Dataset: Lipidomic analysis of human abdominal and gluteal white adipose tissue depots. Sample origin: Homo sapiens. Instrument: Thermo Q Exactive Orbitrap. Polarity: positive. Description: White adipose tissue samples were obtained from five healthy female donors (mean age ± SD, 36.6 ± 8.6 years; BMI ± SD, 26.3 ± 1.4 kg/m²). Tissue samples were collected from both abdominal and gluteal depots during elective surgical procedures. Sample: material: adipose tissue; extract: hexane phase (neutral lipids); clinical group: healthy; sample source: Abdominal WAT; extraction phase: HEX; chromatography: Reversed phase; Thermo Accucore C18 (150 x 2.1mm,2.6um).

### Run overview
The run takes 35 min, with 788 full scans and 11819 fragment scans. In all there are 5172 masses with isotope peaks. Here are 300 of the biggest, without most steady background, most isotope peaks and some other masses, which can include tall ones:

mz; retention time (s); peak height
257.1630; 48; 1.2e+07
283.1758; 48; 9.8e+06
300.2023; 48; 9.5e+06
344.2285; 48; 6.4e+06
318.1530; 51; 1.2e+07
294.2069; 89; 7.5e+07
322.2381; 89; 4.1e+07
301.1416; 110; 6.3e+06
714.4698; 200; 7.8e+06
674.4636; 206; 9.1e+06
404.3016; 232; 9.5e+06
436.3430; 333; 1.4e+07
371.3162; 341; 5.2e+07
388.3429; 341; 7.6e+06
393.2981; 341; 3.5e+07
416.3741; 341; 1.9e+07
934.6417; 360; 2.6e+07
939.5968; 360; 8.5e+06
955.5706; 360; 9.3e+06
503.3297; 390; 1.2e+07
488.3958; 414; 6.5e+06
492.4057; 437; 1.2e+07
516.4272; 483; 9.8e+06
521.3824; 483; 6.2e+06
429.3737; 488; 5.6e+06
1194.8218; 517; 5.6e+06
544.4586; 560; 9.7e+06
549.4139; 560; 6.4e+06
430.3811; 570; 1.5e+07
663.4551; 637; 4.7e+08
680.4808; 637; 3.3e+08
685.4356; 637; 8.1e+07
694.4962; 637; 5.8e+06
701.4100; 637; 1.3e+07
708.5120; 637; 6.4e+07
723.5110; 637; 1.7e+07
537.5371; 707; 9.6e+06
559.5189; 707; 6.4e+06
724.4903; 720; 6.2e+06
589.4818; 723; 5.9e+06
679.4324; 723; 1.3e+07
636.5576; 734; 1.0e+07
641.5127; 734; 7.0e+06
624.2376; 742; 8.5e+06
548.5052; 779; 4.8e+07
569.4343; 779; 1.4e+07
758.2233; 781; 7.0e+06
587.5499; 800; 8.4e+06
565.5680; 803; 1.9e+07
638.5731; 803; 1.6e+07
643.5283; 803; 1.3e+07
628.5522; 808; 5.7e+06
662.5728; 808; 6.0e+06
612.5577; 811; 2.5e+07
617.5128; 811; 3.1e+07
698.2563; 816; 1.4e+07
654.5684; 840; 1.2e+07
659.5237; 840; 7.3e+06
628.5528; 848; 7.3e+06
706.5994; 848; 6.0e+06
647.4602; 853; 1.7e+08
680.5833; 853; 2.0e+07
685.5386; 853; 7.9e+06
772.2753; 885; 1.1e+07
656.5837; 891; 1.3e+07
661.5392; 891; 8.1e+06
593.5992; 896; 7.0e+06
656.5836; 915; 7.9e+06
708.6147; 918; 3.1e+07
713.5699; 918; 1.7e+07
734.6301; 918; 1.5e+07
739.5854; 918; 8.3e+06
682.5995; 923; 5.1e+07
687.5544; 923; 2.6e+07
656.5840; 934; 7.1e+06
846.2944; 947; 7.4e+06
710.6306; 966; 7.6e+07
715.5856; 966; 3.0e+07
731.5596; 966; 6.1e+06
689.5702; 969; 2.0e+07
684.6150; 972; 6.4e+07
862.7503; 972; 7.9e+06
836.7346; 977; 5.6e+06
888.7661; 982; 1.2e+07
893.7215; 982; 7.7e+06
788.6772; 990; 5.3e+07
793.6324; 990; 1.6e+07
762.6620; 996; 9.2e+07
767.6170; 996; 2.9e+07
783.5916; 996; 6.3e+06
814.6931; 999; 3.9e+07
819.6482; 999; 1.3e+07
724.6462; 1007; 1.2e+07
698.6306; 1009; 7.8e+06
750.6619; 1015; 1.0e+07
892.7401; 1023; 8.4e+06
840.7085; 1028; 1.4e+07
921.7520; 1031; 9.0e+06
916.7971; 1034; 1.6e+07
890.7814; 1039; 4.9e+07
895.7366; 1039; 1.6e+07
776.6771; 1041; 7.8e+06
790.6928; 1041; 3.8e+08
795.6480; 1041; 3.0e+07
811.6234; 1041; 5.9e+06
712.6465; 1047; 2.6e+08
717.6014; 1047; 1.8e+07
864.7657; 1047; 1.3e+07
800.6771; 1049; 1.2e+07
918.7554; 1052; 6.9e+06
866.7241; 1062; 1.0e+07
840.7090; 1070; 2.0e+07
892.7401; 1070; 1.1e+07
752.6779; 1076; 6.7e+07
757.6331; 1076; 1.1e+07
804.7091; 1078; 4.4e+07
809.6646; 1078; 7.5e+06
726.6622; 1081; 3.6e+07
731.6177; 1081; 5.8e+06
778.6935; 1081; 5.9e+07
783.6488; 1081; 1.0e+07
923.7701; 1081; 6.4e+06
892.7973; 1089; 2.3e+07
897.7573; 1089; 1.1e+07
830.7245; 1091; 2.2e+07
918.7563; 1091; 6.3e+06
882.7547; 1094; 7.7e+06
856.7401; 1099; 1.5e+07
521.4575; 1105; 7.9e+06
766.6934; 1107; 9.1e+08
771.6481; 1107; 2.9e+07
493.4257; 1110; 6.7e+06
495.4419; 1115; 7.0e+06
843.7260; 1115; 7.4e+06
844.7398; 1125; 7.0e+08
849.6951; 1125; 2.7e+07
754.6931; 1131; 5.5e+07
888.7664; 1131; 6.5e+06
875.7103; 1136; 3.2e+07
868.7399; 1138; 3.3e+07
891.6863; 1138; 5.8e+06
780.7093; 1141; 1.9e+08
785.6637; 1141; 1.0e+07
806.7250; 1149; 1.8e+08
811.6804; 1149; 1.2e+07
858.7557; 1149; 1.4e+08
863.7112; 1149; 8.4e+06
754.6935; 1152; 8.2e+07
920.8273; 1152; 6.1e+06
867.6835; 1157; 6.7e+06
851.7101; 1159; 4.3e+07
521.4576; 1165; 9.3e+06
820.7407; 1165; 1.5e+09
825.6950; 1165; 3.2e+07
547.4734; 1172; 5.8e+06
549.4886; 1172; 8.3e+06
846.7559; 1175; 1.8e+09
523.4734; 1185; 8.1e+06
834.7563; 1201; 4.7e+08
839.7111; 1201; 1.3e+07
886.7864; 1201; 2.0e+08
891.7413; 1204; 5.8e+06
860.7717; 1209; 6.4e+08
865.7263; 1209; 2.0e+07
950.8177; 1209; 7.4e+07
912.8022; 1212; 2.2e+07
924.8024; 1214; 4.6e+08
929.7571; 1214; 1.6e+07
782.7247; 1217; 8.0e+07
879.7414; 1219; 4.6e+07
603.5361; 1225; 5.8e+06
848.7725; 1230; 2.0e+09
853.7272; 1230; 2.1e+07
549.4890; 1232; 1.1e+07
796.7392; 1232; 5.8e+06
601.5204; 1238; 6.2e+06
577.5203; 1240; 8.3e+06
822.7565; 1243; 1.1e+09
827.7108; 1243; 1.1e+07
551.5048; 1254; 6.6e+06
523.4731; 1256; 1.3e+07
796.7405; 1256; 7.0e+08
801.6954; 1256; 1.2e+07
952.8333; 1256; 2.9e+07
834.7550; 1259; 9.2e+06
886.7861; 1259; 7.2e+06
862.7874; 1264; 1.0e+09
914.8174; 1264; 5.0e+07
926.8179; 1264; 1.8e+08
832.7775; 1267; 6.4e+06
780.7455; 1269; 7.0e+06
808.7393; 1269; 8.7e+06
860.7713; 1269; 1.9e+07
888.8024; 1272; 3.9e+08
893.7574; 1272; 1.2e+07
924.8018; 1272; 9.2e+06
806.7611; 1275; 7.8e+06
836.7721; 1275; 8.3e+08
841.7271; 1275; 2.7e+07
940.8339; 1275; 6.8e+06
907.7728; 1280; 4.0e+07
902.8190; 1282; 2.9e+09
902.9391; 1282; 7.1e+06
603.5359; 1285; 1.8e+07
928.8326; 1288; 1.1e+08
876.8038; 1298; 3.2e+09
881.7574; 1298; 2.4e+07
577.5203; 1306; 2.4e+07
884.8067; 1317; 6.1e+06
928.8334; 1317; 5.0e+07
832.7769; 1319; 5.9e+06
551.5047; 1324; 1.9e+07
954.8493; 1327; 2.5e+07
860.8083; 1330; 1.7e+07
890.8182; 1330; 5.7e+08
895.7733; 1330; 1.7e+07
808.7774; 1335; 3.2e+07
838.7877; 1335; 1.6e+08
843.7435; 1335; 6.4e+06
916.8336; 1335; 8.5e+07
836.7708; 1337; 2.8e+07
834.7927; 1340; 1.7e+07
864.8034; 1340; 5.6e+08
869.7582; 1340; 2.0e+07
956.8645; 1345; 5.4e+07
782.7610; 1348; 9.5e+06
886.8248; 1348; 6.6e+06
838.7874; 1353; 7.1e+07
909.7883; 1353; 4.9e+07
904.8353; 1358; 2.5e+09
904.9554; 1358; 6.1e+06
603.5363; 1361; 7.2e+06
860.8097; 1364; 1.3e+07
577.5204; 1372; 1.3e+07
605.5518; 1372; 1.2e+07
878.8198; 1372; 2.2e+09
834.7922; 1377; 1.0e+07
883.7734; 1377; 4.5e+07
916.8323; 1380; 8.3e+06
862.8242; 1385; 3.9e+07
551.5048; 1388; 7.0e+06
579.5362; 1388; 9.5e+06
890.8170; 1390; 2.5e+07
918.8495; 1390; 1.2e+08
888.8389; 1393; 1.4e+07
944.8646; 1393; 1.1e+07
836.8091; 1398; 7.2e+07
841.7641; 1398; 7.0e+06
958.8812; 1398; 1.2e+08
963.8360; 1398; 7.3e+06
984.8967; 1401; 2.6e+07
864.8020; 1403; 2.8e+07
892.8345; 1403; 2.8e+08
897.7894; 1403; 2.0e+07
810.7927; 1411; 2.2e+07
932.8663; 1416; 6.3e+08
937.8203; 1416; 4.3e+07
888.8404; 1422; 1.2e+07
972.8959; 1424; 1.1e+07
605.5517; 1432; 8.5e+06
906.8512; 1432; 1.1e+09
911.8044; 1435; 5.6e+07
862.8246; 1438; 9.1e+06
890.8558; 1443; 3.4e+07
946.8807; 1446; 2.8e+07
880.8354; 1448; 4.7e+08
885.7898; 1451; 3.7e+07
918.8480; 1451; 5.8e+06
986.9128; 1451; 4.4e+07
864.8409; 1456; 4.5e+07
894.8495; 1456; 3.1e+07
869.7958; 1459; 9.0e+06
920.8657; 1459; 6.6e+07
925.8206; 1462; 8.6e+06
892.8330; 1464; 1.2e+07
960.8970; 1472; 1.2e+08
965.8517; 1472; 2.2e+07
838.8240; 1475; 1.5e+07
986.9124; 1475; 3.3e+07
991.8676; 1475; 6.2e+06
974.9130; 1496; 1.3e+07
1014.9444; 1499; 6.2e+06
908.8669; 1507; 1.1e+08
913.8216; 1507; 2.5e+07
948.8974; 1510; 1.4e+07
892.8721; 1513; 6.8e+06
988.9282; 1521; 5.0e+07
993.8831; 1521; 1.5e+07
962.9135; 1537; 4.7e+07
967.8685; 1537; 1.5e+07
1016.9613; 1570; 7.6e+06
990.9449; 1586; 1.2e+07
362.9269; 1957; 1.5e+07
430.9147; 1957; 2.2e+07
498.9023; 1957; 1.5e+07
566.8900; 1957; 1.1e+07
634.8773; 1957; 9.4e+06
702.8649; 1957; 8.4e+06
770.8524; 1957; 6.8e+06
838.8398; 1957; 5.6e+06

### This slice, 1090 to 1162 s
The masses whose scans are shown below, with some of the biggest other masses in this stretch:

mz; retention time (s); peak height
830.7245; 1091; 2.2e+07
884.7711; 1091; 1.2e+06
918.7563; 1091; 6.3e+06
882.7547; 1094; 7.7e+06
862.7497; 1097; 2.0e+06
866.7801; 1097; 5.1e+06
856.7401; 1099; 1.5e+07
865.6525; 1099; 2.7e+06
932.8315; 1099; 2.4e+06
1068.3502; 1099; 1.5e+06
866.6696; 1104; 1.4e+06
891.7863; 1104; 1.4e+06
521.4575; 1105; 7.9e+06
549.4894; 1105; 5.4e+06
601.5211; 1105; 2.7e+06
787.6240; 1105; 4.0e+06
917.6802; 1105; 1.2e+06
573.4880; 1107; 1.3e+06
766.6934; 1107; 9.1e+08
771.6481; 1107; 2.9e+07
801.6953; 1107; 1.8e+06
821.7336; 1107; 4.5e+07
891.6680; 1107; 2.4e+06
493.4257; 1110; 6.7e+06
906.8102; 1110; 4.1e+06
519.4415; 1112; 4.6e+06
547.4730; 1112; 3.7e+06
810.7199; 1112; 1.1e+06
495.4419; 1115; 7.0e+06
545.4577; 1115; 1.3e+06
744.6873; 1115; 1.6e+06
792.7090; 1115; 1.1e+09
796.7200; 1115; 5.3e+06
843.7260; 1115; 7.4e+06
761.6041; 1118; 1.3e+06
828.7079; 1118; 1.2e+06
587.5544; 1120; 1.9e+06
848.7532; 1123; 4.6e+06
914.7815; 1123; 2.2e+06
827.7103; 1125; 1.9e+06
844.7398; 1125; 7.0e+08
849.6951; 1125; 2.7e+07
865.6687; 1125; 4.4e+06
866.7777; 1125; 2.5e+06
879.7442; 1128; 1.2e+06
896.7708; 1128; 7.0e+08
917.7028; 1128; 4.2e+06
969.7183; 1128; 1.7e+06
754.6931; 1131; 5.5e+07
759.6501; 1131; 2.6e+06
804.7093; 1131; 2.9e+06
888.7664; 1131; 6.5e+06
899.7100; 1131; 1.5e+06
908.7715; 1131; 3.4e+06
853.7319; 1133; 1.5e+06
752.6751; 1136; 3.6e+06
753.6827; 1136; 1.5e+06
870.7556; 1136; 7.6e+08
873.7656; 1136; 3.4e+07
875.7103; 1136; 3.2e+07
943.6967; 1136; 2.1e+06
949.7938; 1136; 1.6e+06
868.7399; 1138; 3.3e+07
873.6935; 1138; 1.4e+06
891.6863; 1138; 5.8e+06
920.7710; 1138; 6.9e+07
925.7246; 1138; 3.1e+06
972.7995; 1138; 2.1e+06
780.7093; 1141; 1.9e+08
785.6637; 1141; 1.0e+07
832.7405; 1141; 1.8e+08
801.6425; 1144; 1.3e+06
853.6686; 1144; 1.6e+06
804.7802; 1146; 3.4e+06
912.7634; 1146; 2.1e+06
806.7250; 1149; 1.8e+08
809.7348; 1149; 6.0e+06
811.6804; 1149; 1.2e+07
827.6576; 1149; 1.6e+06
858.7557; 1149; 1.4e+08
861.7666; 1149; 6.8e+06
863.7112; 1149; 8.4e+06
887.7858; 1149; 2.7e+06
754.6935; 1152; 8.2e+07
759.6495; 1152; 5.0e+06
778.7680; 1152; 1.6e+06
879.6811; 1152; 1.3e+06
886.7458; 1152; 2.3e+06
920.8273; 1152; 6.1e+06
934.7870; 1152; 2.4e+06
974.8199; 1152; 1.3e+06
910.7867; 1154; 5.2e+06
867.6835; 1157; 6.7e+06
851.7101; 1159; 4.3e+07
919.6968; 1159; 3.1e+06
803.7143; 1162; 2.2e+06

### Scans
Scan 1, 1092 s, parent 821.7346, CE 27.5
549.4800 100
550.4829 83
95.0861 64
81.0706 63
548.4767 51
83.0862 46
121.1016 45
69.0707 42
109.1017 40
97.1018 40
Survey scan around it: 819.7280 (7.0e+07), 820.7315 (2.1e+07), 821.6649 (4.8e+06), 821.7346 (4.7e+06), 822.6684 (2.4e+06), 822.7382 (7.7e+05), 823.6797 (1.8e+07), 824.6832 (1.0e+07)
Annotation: Ion formula C50H97N2O6+; adduct and structure open. This ion alone may not settle the call. The spectrum may be mixed.
Fragment ions: 69.0707 C5H9+; 81.0706 C6H9+; 83.0862 C6H11+; 95.0861 C7H11+; 97.1018 C7H13+; 109.1017 C8H13+

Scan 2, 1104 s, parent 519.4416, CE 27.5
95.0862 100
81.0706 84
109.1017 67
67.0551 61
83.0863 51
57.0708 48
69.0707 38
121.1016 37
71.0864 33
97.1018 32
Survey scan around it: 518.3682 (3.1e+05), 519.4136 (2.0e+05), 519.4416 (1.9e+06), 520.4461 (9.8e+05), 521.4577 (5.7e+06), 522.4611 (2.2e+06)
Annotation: Best ion formula, uncertain: C33H59O4+.
Fragment ions: 57.0708 C4H9+; 67.0551 C5H7+; 69.0707 C5H9+; 71.0864 C5H11+; 81.0706 C6H9+; 83.0863 C6H11+; 95.0862 C7H11+; 97.1018 C7H13+; 109.1017 C8H13+

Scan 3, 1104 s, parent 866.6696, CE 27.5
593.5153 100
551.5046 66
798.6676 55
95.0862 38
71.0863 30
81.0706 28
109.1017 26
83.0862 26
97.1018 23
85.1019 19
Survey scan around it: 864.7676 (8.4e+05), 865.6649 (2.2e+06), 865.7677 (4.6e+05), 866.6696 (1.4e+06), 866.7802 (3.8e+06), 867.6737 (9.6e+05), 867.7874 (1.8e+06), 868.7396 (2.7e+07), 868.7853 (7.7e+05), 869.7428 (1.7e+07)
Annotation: By mass alone: 109.1017 C8H13+, 97.1018 C7H13+, 95.0862 C7H11+, 85.1019 C6H13+, 83.0862 C6H11+, 81.0706 C6H9+, 71.0863 C5H11+. The spectrum may be mixed.

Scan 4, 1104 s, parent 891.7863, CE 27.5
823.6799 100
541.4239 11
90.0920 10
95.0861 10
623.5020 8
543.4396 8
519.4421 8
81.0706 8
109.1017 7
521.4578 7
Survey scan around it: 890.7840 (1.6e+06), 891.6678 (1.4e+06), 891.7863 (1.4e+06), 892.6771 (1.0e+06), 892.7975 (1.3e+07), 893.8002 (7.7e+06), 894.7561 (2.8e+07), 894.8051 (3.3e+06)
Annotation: Ion formula C55H104NO7+; adduct and structure open. The selected precursor is its M+1 isotope peak. The spectrum may be mixed.

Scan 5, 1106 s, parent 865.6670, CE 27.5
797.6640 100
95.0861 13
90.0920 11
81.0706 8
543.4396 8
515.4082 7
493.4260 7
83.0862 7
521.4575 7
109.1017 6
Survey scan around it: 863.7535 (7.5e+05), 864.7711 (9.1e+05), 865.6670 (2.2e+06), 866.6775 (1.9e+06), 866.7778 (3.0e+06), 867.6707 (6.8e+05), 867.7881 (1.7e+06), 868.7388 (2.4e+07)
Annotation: Best ion formula, uncertain: C53H94KO6+. This ion alone may not settle the call.

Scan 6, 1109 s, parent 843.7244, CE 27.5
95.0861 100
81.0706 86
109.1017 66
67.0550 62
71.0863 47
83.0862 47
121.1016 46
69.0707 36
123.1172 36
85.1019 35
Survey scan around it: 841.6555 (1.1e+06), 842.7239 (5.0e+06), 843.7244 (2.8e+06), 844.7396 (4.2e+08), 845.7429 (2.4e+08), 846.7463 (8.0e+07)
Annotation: Best ion formula, uncertain: C53H96NO6+.

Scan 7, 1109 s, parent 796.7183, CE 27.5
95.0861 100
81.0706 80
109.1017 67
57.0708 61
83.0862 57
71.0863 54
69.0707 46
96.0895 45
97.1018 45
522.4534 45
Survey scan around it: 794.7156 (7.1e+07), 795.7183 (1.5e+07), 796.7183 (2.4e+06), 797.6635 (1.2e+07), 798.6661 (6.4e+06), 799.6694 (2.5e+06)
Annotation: By mass alone: 109.1017 C8H13+, 97.1018 C7H13+, 95.0861 C7H11+, 83.0862 C6H11+, 81.0706 C6H9+, 71.0863 C5H11+, 69.0707 C5H9+.

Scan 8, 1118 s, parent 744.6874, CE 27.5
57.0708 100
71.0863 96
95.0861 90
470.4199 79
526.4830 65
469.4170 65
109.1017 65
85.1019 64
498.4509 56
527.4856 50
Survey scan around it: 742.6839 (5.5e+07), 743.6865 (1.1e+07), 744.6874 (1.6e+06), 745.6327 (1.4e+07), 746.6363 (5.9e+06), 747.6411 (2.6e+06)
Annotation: By mass alone: 109.1017 C8H13+, 95.0861 C7H11+, 85.1019 C6H13+, 71.0863 C5H11+.

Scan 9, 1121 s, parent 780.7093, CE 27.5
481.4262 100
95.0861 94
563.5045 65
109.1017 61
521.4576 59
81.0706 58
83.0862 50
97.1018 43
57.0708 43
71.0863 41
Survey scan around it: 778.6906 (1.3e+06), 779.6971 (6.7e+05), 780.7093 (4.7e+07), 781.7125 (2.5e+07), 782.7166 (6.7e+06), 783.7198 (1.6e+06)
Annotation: triacylglycerol; TG 45:1; C48H90O6; [M+NH4]+.
Fragment ions: 57.0708 C4H9+; 71.0863 C5H11+; 81.0706 C6H9+; 83.0862 C6H11+; 95.0861 C7H11+; 97.1018 C7H13+; 109.1017 C8H13+; 481.4262 C30H57O4+; 521.4576 C33H61O4+; 563.5045 C36H67O4+

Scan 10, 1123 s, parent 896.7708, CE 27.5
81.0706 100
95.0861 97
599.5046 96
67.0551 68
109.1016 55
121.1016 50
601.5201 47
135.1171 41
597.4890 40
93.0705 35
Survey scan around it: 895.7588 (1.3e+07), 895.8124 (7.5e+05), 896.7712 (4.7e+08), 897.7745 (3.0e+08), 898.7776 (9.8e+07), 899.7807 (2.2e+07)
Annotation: [M+NH4]+ of TG 54:6, C57H98O6 (rule-based lipid annotation).
Fragment ions: 67.0551 C5H7+; 81.0706 C6H9+; 93.0705 C7H9+; 95.0861 C7H11+; 109.1016 C8H13+; 597.4890 C39H65O4+; 599.5046 C39H67O4+; 601.5201 C39H69O4+

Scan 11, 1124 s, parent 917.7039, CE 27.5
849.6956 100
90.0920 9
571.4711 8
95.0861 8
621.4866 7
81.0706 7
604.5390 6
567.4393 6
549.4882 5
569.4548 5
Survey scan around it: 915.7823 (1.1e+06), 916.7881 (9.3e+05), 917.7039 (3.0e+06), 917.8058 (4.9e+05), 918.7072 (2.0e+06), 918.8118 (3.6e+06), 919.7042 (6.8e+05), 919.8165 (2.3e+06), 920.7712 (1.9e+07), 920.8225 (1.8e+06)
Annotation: Comes out with scan 10, and the two masses fit one molecule, C57H98O6, as [M+NH4]+ there and [M+K]+ here. That would make the ion C57H98KO6+.

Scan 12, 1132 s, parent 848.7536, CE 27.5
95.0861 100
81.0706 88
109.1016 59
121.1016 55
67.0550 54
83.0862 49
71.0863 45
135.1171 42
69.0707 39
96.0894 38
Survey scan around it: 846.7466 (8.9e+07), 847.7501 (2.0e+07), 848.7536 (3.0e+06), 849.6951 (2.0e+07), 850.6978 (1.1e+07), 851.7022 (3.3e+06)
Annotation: By mass alone: 109.1016 C8H13+, 95.0861 C7H11+, 83.0862 C6H11+, 81.0706 C6H9+, 71.0863 C5H11+, 69.0707 C5H9+, 67.0550 C5H7+.

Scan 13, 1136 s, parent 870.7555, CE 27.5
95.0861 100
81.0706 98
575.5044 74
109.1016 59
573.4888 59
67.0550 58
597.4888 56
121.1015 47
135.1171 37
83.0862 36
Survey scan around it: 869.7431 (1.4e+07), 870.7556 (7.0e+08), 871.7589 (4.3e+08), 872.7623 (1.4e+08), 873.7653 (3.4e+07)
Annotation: triacylglycerol; TG 52:5; C55H96O6; [M+NH4]+.
Fragment ions: 67.0550 C5H7+; 81.0706 C6H9+; 83.0862 C6H11+; 95.0861 C7H11+; 109.1016 C8H13+; 573.4888 C37H65O4+; 575.5044 C37H67O4+; 597.4888 C39H65O4+

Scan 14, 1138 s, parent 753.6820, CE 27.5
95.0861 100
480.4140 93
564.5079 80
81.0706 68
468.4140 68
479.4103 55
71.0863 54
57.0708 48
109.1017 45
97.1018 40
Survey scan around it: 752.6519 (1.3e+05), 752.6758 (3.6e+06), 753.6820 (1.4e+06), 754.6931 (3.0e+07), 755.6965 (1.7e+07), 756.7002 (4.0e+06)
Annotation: Best ion formula, uncertain: C46H90NO6+.

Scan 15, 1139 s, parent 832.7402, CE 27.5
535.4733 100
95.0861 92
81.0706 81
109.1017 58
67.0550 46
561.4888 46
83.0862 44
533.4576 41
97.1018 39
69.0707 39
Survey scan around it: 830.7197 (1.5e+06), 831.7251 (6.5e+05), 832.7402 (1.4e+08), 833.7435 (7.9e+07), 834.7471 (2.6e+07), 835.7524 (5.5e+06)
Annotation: Level 3: TG 49:3 | C52H94O6 | [M+NH4]+.
Fragment ions: 67.0550 C5H7+; 69.0707 C5H9+; 81.0706 C6H9+; 83.0862 C6H11+; 95.0861 C7H11+; 97.1018 C7H13+; 109.1017 C8H13+; 533.4576 C34H61O4+; 535.4733 C34H63O4+; 561.4888 C36H65O4+

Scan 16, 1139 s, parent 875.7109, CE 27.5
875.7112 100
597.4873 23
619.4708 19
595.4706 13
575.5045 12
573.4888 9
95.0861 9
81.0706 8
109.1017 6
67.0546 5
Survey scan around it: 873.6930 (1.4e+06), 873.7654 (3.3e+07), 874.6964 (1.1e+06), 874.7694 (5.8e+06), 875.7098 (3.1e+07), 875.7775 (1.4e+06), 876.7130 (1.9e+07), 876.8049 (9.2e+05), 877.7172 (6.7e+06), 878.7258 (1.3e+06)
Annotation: Appears at about the same time as scan 13, and together they fit one molecule, C55H96O6, as [M+NH4]+ there and [M+Na]+ here. So this ion is probably C55H96NaO6+.
Fragment ions: 67.0546 C5H7+; 81.0706 C6H9+; 95.0861 C7H11+; 109.1017 C8H13+; 595.4706 C37H64NaO4+; 597.4873 C37H66NaO4+; 619.4708 C39H64NaO4+; 875.7112 precursor

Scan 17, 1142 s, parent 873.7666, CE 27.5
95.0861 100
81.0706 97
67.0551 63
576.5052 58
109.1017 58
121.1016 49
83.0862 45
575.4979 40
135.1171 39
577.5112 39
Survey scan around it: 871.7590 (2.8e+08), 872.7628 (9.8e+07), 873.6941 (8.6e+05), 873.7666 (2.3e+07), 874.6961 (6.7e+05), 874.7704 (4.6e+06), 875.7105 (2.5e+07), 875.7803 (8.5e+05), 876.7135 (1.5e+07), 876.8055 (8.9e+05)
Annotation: Ion formula C54H101N2O6+; adduct and structure open. This ion alone may not settle the call.
Fragment ions: 67.0551 C5H7+; 81.0706 C6H9+; 83.0862 C6H11+; 95.0861 C7H11+; 109.1017 C8H13+; 577.5112 C36H67NO4+•

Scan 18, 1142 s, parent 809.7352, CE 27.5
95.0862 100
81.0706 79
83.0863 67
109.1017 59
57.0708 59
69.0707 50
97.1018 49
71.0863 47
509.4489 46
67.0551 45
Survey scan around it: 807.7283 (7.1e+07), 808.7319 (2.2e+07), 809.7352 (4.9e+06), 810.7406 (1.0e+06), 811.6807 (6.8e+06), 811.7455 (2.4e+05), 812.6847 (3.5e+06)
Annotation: Ion formula C49H97N2O6+; adduct and structure open. This ion alone may not settle the call.
Fragment ions: 57.0708 C4H9+; 67.0551 C5H7+; 69.0707 C5H9+; 71.0863 C5H11+; 81.0706 C6H9+; 83.0863 C6H11+; 95.0862 C7H11+; 97.1018 C7H13+; 109.1017 C8H13+

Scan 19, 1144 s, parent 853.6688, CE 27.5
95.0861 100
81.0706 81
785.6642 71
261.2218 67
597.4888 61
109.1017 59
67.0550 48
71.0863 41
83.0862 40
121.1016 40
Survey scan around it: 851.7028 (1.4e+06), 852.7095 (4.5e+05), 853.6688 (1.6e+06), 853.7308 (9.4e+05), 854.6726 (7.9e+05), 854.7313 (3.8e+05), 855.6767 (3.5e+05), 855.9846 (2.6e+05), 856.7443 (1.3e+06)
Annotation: Appears at about the same time as scan 15, and together they fit one molecule, C52H94O6, as [M+NH4]+ there and [M+K]+ here. The ion is then C52H94KO6+.
Fragment ions: 67.0550 C5H7+; 71.0863 C5H11+; 81.0706 C6H9+; 83.0862 C6H11+; 95.0861 C7H11+; 109.1017 C8H13+; 261.2218 C18H29O+

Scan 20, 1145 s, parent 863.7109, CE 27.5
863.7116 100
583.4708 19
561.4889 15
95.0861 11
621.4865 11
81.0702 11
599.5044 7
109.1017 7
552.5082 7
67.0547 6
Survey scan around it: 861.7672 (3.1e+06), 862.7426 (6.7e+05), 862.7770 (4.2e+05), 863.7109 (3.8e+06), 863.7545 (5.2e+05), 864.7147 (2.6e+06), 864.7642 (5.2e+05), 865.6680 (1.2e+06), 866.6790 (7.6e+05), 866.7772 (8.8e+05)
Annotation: C54H96NaO6+; most likely C54H96O6 as [M+Na]+. No structure assigned. Class: Glycerolipids.
Fragment ions: 67.0547 C5H7+; 81.0702 C6H9+; 95.0861 C7H11+; 109.1017 C8H13+; 583.4708 C36H64NaO4+; 621.4865 C39H66NaO4+; 863.7116 precursor

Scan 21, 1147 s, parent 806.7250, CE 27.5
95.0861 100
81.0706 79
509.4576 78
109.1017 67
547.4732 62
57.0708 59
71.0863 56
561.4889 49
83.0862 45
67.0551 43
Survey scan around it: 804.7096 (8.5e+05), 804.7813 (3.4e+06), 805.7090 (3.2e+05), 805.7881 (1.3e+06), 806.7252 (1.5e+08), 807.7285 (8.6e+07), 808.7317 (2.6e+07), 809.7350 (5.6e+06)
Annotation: Level 3: TG 47:2 | C50H92O6 | [M+NH4]+.
Fragment ions: 57.0708 C4H9+; 67.0551 C5H7+; 71.0863 C5H11+; 81.0706 C6H9+; 83.0862 C6H11+; 95.0861 C7H11+; 109.1017 C8H13+; 509.4576 C32H61O4+; 547.4732 C35H63O4+; 561.4889 C36H65O4+

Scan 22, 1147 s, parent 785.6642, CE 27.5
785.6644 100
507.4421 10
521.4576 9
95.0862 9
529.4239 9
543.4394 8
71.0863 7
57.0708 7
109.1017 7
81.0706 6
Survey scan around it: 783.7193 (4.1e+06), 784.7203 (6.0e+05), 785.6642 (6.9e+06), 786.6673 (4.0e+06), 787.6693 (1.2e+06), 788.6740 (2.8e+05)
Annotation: This mass peaks at the same time as that of scan 9, and together they fit one molecule, C48H90O6, as [M+NH4]+ there and [M+Na]+ here. The ion is then C48H90NaO6+.
Fragment ions: 57.0708 C4H9+; 71.0863 C5H11+; 81.0706 C6H9+; 95.0862 C7H11+; 109.1017 C8H13+; 529.4239 C32H58NaO4+; 543.4394 C33H60NaO4+; 785.6644 precursor

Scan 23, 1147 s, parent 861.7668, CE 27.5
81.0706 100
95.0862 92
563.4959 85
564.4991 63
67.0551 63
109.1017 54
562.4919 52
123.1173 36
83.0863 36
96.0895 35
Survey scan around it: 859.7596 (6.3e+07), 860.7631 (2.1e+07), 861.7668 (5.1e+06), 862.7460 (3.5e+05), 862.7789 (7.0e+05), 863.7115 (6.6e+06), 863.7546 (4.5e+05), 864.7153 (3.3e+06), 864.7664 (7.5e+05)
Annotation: Ion formula C53H101N2O6+; adduct and structure open. This ion alone may not settle the call.
Fragment ions: 67.0551 C5H7+; 81.0706 C6H9+; 83.0863 C6H11+; 95.0862 C7H11+; 109.1017 C8H13+

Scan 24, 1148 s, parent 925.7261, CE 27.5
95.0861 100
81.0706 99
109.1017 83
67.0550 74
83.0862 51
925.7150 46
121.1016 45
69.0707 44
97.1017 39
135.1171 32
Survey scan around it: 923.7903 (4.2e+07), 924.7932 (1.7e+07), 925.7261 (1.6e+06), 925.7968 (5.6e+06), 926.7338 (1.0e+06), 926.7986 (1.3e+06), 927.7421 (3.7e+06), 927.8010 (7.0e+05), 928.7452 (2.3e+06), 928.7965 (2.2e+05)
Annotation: Best ion formula, uncertain: C59H98NaO6+. The spectrum may be mixed.
Fragment ions: 67.0550 C5H7+; 69.0707 C5H9+; 81.0706 C6H9+; 83.0862 C6H11+; 95.0861 C7H11+; 97.1017 C7H13+; 109.1017 C8H13+

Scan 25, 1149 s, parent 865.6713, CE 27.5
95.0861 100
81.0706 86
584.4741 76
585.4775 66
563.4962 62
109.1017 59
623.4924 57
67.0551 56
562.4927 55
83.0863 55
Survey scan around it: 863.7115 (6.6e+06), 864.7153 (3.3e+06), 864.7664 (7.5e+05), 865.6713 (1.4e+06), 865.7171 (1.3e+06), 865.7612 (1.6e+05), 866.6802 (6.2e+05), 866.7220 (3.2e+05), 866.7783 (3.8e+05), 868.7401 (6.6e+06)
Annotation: Best ion formula, uncertain: C53H94KO6+.
Fragment ions: 67.0551 C5H7+; 81.0706 C6H9+; 83.0863 C6H11+; 95.0861 C7H11+; 109.1017 C8H13+; 563.4962 C38H68K+; 584.4741 C40H65K+•

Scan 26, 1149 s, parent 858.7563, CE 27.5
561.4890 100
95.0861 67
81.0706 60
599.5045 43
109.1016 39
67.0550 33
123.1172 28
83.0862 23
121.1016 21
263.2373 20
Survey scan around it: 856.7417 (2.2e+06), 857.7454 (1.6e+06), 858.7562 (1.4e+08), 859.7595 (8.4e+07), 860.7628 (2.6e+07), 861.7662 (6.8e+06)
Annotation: Elutes with scan 20, and together they fit one molecule, C54H96O6, as [M+Na]+ there and [M+NH4]+ here. [M+NH4]+ of TG 51:4, C54H96O6 (rule-based lipid annotation).
Fragment ions: 67.0550 C5H7+; 81.0706 C6H9+; 83.0862 C6H11+; 95.0861 C7H11+; 109.1016 C8H13+; 263.2373 C18H31O+; 561.4890 C36H65O4+; 599.5045 C39H67O4+

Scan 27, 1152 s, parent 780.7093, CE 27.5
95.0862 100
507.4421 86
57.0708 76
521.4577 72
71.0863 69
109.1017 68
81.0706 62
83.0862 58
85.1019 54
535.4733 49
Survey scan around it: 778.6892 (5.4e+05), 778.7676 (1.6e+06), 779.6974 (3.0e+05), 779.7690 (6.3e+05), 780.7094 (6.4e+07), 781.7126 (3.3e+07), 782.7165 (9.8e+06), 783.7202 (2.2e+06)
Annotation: triacylglycerol; TG 45:1; C48H90O6; [M+NH4]+.
Fragment ions: 57.0708 C4H9+; 71.0863 C5H11+; 81.0706 C6H9+; 83.0862 C6H11+; 85.1019 C6H13+; 95.0862 C7H11+; 109.1017 C8H13+; 507.4421 C32H59O4+; 521.4577 C33H61O4+; 535.4733 C34H63O4+

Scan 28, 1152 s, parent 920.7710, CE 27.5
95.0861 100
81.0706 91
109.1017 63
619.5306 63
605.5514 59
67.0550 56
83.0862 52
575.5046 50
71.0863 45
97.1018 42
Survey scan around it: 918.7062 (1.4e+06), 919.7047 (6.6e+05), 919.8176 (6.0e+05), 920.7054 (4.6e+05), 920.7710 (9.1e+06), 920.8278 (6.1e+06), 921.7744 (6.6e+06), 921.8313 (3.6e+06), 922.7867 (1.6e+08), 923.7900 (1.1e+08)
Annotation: triacylglycerol; TG 56:8; C59H98O6; [M+NH4]+.
Fragment ions: 67.0550 C5H7+; 71.0863 C5H11+; 81.0706 C6H9+; 83.0862 C6H11+; 95.0861 C7H11+; 97.1018 C7H13+; 109.1017 C8H13+; 575.5046 C37H67O4+; 605.5514 C39H73O4+; 619.5306 C39H71O5+

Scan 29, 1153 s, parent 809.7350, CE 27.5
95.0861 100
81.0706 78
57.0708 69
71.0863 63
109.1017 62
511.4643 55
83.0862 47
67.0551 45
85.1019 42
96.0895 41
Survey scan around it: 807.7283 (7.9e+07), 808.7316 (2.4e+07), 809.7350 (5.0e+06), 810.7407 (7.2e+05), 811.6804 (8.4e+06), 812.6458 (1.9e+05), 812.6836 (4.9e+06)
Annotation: Ion formula C49H97N2O6+; adduct and structure open. This ion alone may not settle the call.
Fragment ions: 57.0708 C4H9+; 67.0551 C5H7+; 71.0863 C5H11+; 81.0706 C6H9+; 83.0862 C6H11+; 85.1019 C6H13+; 95.0861 C7H11+; 109.1017 C8H13+

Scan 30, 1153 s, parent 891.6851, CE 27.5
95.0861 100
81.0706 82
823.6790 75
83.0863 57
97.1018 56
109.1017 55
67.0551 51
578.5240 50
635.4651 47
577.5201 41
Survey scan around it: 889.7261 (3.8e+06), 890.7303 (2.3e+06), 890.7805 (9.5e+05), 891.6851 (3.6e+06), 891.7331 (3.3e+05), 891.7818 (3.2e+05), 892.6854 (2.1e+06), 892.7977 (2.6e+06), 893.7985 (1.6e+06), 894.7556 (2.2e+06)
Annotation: This mass peaks at the same time as that of scan 13, and the two masses fit one molecule, C55H96O6, as [M+NH4]+ there and [M+K]+ here. So this ion is probably C55H96KO6+.
Fragment ions: 67.0551 C5H7+; 81.0706 C6H9+; 83.0863 C6H11+; 95.0861 C7H11+; 97.1018 C7H13+; 109.1017 C8H13+; 577.5201 C37H69O4+

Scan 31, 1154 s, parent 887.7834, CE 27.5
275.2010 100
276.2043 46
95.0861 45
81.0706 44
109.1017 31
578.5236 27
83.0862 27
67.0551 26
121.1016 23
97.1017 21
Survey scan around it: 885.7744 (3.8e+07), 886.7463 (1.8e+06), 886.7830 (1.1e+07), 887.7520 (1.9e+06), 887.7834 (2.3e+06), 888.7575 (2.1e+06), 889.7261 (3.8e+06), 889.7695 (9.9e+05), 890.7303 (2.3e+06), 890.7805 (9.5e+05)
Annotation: Best ion formula, uncertain: C55H103N2O6+. This ion alone may not settle the call.
Fragment ions: 67.0551 C5H7+; 81.0706 C6H9+; 83.0862 C6H11+; 95.0861 C7H11+; 97.1017 C7H13+; 109.1017 C8H13+; 275.2010 C18H27O2+

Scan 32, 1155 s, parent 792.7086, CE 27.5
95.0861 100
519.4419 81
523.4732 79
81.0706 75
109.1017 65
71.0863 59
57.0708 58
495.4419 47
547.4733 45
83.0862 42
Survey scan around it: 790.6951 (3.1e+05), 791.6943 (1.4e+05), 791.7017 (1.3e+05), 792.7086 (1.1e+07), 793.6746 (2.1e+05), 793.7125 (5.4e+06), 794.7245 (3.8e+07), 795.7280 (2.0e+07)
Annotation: [M+NH4]+ of TG 46:2, C49H90O6 (rule-based lipid annotation).
Fragment ions: 57.0708 C4H9+; 71.0863 C5H11+; 81.0706 C6H9+; 83.0862 C6H11+; 95.0861 C7H11+; 109.1017 C8H13+; 495.4419 C31H59O4+; 519.4419 C33H59O4+; 523.4732 C33H63O4+; 547.4733 C35H63O4+

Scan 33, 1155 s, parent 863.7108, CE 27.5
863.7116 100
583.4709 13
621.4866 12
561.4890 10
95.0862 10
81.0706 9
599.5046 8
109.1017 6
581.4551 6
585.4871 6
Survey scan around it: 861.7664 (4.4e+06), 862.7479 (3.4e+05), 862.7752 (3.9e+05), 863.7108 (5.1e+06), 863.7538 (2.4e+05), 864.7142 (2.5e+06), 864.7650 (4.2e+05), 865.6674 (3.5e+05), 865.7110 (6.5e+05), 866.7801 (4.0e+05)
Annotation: Appears at about the same time as scan 26, and together they fit one molecule, C54H96O6, as [M+NH4]+ there and [M+Na]+ here. That would make the ion C54H96NaO6+.
Fragment ions: 81.0706 C6H9+; 95.0862 C7H11+; 109.1017 C8H13+; 581.4551 C36H62NaO4+; 583.4709 C36H64NaO4+; 585.4871 C36H66NaO4+; 621.4866 C39H66NaO4+; 863.7116 precursor

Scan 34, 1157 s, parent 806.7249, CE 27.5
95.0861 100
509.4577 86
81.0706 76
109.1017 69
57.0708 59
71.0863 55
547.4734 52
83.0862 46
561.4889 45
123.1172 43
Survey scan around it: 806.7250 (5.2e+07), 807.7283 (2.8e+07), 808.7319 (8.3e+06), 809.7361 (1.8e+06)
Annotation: triacylglycerol; TG 47:2; C50H92O6; [M+NH4]+.
Fragment ions: 57.0708 C4H9+; 71.0863 C5H11+; 81.0706 C6H9+; 83.0862 C6H11+; 95.0861 C7H11+; 109.1017 C8H13+; 509.4577 C32H61O4+; 547.4734 C35H63O4+; 561.4889 C36H65O4+

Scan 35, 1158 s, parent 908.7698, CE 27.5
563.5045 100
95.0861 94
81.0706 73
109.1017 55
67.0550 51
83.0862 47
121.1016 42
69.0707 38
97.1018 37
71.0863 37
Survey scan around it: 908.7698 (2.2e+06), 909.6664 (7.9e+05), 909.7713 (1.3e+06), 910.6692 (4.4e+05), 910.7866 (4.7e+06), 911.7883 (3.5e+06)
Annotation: Level 3: TG 55:7 | C58H98O6 | [M+NH4]+.
Fragment ions: 67.0550 C5H7+; 69.0707 C5H9+; 71.0863 C5H11+; 81.0706 C6H9+; 83.0862 C6H11+; 95.0861 C7H11+; 97.1018 C7H13+; 109.1017 C8H13+; 563.5045 C36H67O4+

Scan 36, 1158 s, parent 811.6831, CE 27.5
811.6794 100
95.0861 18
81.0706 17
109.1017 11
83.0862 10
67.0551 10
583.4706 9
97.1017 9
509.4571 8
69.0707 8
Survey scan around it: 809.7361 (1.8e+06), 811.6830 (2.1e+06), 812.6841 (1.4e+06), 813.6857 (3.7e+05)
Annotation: Elutes with scan 21, and the two masses fit one molecule, C50H92O6, as [M+NH4]+ there and [M+Na]+ here. The ion is then C50H92NaO6+.
Fragment ions: 67.0551 C5H7+; 69.0707 C5H9+; 81.0706 C6H9+; 83.0862 C6H11+; 95.0861 C7H11+; 97.1017 C7H13+; 109.1017 C8H13+; 583.4706 C36H64NaO4+; 811.6794 precursor

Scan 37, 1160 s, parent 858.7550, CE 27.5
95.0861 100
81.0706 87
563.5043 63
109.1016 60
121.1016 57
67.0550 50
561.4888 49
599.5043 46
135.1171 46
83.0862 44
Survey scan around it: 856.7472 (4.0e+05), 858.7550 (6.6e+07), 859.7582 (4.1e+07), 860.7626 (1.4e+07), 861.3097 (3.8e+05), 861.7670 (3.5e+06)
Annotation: This mass peaks at the same time as that of scan 20, and together they fit one molecule, C54H96O6, as [M+Na]+ there and [M+NH4]+ here. Lipid: TG 51:4 (C54H96O6, [M+NH4]+).
Fragment ions: 67.0550 C5H7+; 81.0706 C6H9+; 83.0862 C6H11+; 95.0861 C7H11+; 109.1016 C8H13+; 561.4888 C36H65O4+; 563.5043 C36H67O4+; 599.5043 C39H67O4+

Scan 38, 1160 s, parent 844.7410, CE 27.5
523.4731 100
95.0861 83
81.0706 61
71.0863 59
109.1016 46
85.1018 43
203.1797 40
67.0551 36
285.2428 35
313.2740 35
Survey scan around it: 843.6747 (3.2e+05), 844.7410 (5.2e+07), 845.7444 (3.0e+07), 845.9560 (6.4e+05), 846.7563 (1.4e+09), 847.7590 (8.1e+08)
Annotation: This mass peaks at the same time as that of scan 5, and the two masses fit one molecule, C53H94O6, as [M+K]+ there and [M+NH4]+ here. Lipid: TG 50:4 (C53H94O6, [M+NH4]+).
Fragment ions: 67.0551 C5H7+; 71.0863 C5H11+; 81.0706 C6H9+; 85.1018 C6H13+; 95.0861 C7H11+; 109.1016 C8H13+; 203.1797 C15H23+; 285.2428 C17H33O3+; 523.4731 C33H63O4+

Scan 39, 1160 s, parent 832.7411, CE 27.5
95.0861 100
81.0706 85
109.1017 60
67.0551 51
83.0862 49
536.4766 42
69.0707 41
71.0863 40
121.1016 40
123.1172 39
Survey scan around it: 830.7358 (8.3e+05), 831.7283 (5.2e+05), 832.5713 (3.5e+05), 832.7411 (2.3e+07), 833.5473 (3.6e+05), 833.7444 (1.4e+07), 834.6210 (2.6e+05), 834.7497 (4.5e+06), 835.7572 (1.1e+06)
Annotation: [M+NH4]+ of TG 49:3, C52H94O6 (rule-based lipid annotation).
Fragment ions: 67.0551 C5H7+; 69.0707 C5H9+; 71.0863 C5H11+; 81.0706 C6H9+; 83.0862 C6H11+; 95.0861 C7H11+; 109.1017 C8H13+

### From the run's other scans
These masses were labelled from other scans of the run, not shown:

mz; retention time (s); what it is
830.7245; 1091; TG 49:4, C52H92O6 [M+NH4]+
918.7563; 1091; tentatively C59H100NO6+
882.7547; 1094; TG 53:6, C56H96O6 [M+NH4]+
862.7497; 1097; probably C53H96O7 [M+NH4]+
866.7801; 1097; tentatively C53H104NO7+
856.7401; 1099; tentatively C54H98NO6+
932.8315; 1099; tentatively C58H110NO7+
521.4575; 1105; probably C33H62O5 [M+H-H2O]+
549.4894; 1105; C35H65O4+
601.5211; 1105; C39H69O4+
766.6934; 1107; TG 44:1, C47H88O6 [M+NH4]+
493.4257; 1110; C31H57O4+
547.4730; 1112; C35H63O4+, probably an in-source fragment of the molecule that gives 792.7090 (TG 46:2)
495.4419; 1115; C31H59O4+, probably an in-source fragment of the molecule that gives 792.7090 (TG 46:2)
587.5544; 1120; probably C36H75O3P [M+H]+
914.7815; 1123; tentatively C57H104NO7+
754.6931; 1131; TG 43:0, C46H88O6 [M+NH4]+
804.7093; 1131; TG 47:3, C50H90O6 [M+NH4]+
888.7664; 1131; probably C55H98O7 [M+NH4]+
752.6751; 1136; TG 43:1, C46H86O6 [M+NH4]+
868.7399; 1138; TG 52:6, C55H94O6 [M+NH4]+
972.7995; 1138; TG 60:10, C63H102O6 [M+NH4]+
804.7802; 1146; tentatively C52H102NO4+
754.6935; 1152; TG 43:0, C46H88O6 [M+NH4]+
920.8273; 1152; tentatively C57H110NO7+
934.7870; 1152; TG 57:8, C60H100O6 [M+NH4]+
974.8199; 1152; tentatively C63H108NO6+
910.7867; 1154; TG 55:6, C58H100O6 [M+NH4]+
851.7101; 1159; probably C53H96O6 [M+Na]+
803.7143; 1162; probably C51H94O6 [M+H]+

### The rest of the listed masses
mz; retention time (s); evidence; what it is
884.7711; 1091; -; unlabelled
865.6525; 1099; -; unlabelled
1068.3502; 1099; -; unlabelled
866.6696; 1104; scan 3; unlabelled
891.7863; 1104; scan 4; perhaps an isotope peak of C55H104NO7+
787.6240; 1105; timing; probably [M+K]+ of the molecule that gives 766.6934 (TG 44:1)
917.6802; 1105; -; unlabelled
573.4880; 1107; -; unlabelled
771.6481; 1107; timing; probably [M+Na]+ of the molecule that gives 766.6934 (TG 44:1)
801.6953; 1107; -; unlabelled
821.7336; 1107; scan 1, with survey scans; probably an isotope peak of 818.7242, and not the ion that its scan alone suggests
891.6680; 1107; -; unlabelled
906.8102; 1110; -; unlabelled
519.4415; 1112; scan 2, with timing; C33H59O4+, probably an in-source fragment of the molecule that gives 792.7090 (TG 46:2)
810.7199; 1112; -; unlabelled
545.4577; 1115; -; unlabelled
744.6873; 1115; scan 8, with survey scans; probably an isotope peak of 740.6777
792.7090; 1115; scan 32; TG 46:2, C49H90O6 [M+NH4]+
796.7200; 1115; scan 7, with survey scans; probably an isotope peak of 792.7090
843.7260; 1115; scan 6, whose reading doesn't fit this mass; unlabelled
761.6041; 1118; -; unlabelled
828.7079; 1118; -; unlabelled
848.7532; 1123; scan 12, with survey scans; probably an isotope peak of 844.7398
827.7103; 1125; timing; probably [M+H]+ of the molecule that gives 844.7398 (TG 50:4)
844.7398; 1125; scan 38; TG 50:4, C53H94O6 [M+NH4]+
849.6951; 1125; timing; probably [M+Na]+ of the molecule that gives 844.7398 (TG 50:4)
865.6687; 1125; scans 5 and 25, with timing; probably [M+K]+ of the molecule that gives 844.7398 (TG 50:4)
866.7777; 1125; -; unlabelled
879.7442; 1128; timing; probably [M+H]+ of the molecule that gives 896.7708 (TG 54:6)
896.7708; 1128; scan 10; TG 54:6, C57H98O6 [M+NH4]+
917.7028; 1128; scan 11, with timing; probably [M+K]+ of the molecule that gives 896.7708 (TG 54:6)
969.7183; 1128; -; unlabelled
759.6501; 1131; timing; probably [M+Na]+ of the molecule that gives 754.6931 (TG 43:0)
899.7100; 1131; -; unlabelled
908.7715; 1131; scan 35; TG 55:7, C58H98O6 [M+NH4]+
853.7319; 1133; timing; probably [M+H]+ of the molecule that gives 870.7556 (TG 52:5)
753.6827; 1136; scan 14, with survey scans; probably an isotope peak of 752.6751
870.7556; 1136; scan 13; TG 52:5, C55H96O6 [M+NH4]+
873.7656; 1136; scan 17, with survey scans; probably an isotope peak of 870.7556, and not the ion that its scan alone suggests
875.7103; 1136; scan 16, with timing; probably [M+Na]+ of the molecule that gives 870.7556 (TG 52:5)
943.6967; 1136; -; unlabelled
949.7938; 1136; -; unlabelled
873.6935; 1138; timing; probably [M+Na]+ of the molecule that gives 868.7399 (TG 52:6)
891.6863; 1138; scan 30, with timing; probably [M+K]+ of the molecule that gives 870.7556 (TG 52:5)
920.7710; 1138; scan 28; TG 56:8, C59H98O6 [M+NH4]+
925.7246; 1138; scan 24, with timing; probably [M+Na]+ of the molecule that gives 920.7710 (TG 56:8)
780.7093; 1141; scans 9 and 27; TG 45:1, C48H90O6 [M+NH4]+
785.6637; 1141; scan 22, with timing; probably [M+Na]+ of the molecule that gives 780.7093 (TG 45:1)
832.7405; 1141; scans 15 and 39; TG 49:3, C52H94O6 [M+NH4]+
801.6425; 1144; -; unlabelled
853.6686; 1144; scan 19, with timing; probably [M+K]+ of the molecule that gives 832.7405 (TG 49:3)
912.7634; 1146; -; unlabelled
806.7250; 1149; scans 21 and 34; TG 47:2, C50H92O6 [M+NH4]+
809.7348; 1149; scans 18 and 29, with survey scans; probably an isotope peak of 806.7250, and not the ion that its scan alone suggests
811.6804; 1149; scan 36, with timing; probably [M+Na]+ of the molecule that gives 806.7250 (TG 47:2)
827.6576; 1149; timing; probably [M+K]+ of the molecule that gives 806.7250 (TG 47:2)
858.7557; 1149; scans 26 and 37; TG 51:4, C54H96O6 [M+NH4]+
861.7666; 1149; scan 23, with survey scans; probably an isotope peak of 858.7557, and not the ion that its scan alone suggests
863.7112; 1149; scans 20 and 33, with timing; probably [M+Na]+ of the molecule that gives 858.7557 (TG 51:4)
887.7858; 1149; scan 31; tentatively C55H103N2O6+
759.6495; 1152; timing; probably [M+Na]+ of the molecule that gives 754.6935 (TG 43:0)
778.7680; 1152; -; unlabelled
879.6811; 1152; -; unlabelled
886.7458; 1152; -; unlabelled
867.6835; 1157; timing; probably [M+K]+ of the molecule that gives 851.7101 (C53H96O6)
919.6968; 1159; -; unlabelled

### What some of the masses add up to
- At 1107 s, 3 masses probably come from one molecule, TG 44:1 (C47H88O6): 766.6934 [M+NH4]+, 771.6481 [M+Na]+ and 787.6240 [M+K]+.
- At 1115 s, 4 masses probably come from one molecule, TG 46:2 (C49H90O6): 792.7090 [M+NH4]+, 495.4419 fragment, 519.4415 fragment and 547.4730 fragment.
- At 1125 s, 4 masses probably come from one molecule, TG 50:4 (C53H94O6): 844.7398 [M+NH4]+, 827.7103 [M+H]+, 849.6951 [M+Na]+ and 865.6687 [M+K]+.
- At 1128 s, 3 masses probably come from one molecule, TG 54:6 (C57H98O6): 896.7708 [M+NH4]+, 879.7442 [M+H]+ and 917.7028 [M+K]+.
- At 1131 s, 2 masses probably come from one molecule, TG 43:0 (C46H88O6): 754.6931 [M+NH4]+ and 759.6501 [M+Na]+.
- At 1136 s, 4 masses probably come from one molecule, TG 52:5 (C55H96O6): 870.7556 [M+NH4]+, 853.7319 [M+H]+, 875.7103 [M+Na]+ and 891.6863 [M+K]+.
- At 1138 s, 2 masses probably come from one molecule, TG 56:8 (C59H98O6): 920.7710 [M+NH4]+ and 925.7246 [M+Na]+.
- At 1138 s, 2 masses probably come from one molecule, TG 52:6 (C55H94O6): 868.7399 [M+NH4]+ and 873.6935 [M+Na]+.
- At 1141 s, 2 masses probably come from one molecule, TG 45:1 (C48H90O6): 780.7093 [M+NH4]+ and 785.6637 [M+Na]+.
- At 1141 s, 2 masses probably come from one molecule, TG 49:3 (C52H94O6): 832.7405 [M+NH4]+ and 853.6686 [M+K]+.
- At 1149 s, 3 masses probably come from one molecule, TG 47:2 (C50H92O6): 806.7250 [M+NH4]+, 811.6804 [M+Na]+ and 827.6576 [M+K]+.
- At 1149 s, 2 masses probably come from one molecule, TG 51:4 (C54H96O6): 858.7557 [M+NH4]+ and 863.7112 [M+Na]+.
- At 1152 s, 2 masses probably come from one molecule, TG 43:0 (C46H88O6): 754.6935 [M+NH4]+ and 759.6495 [M+Na]+.
- At 1159 s, 2 masses probably come from one molecule, C53H96O6: 851.7101 [M+Na]+ and 867.6835 [M+K]+.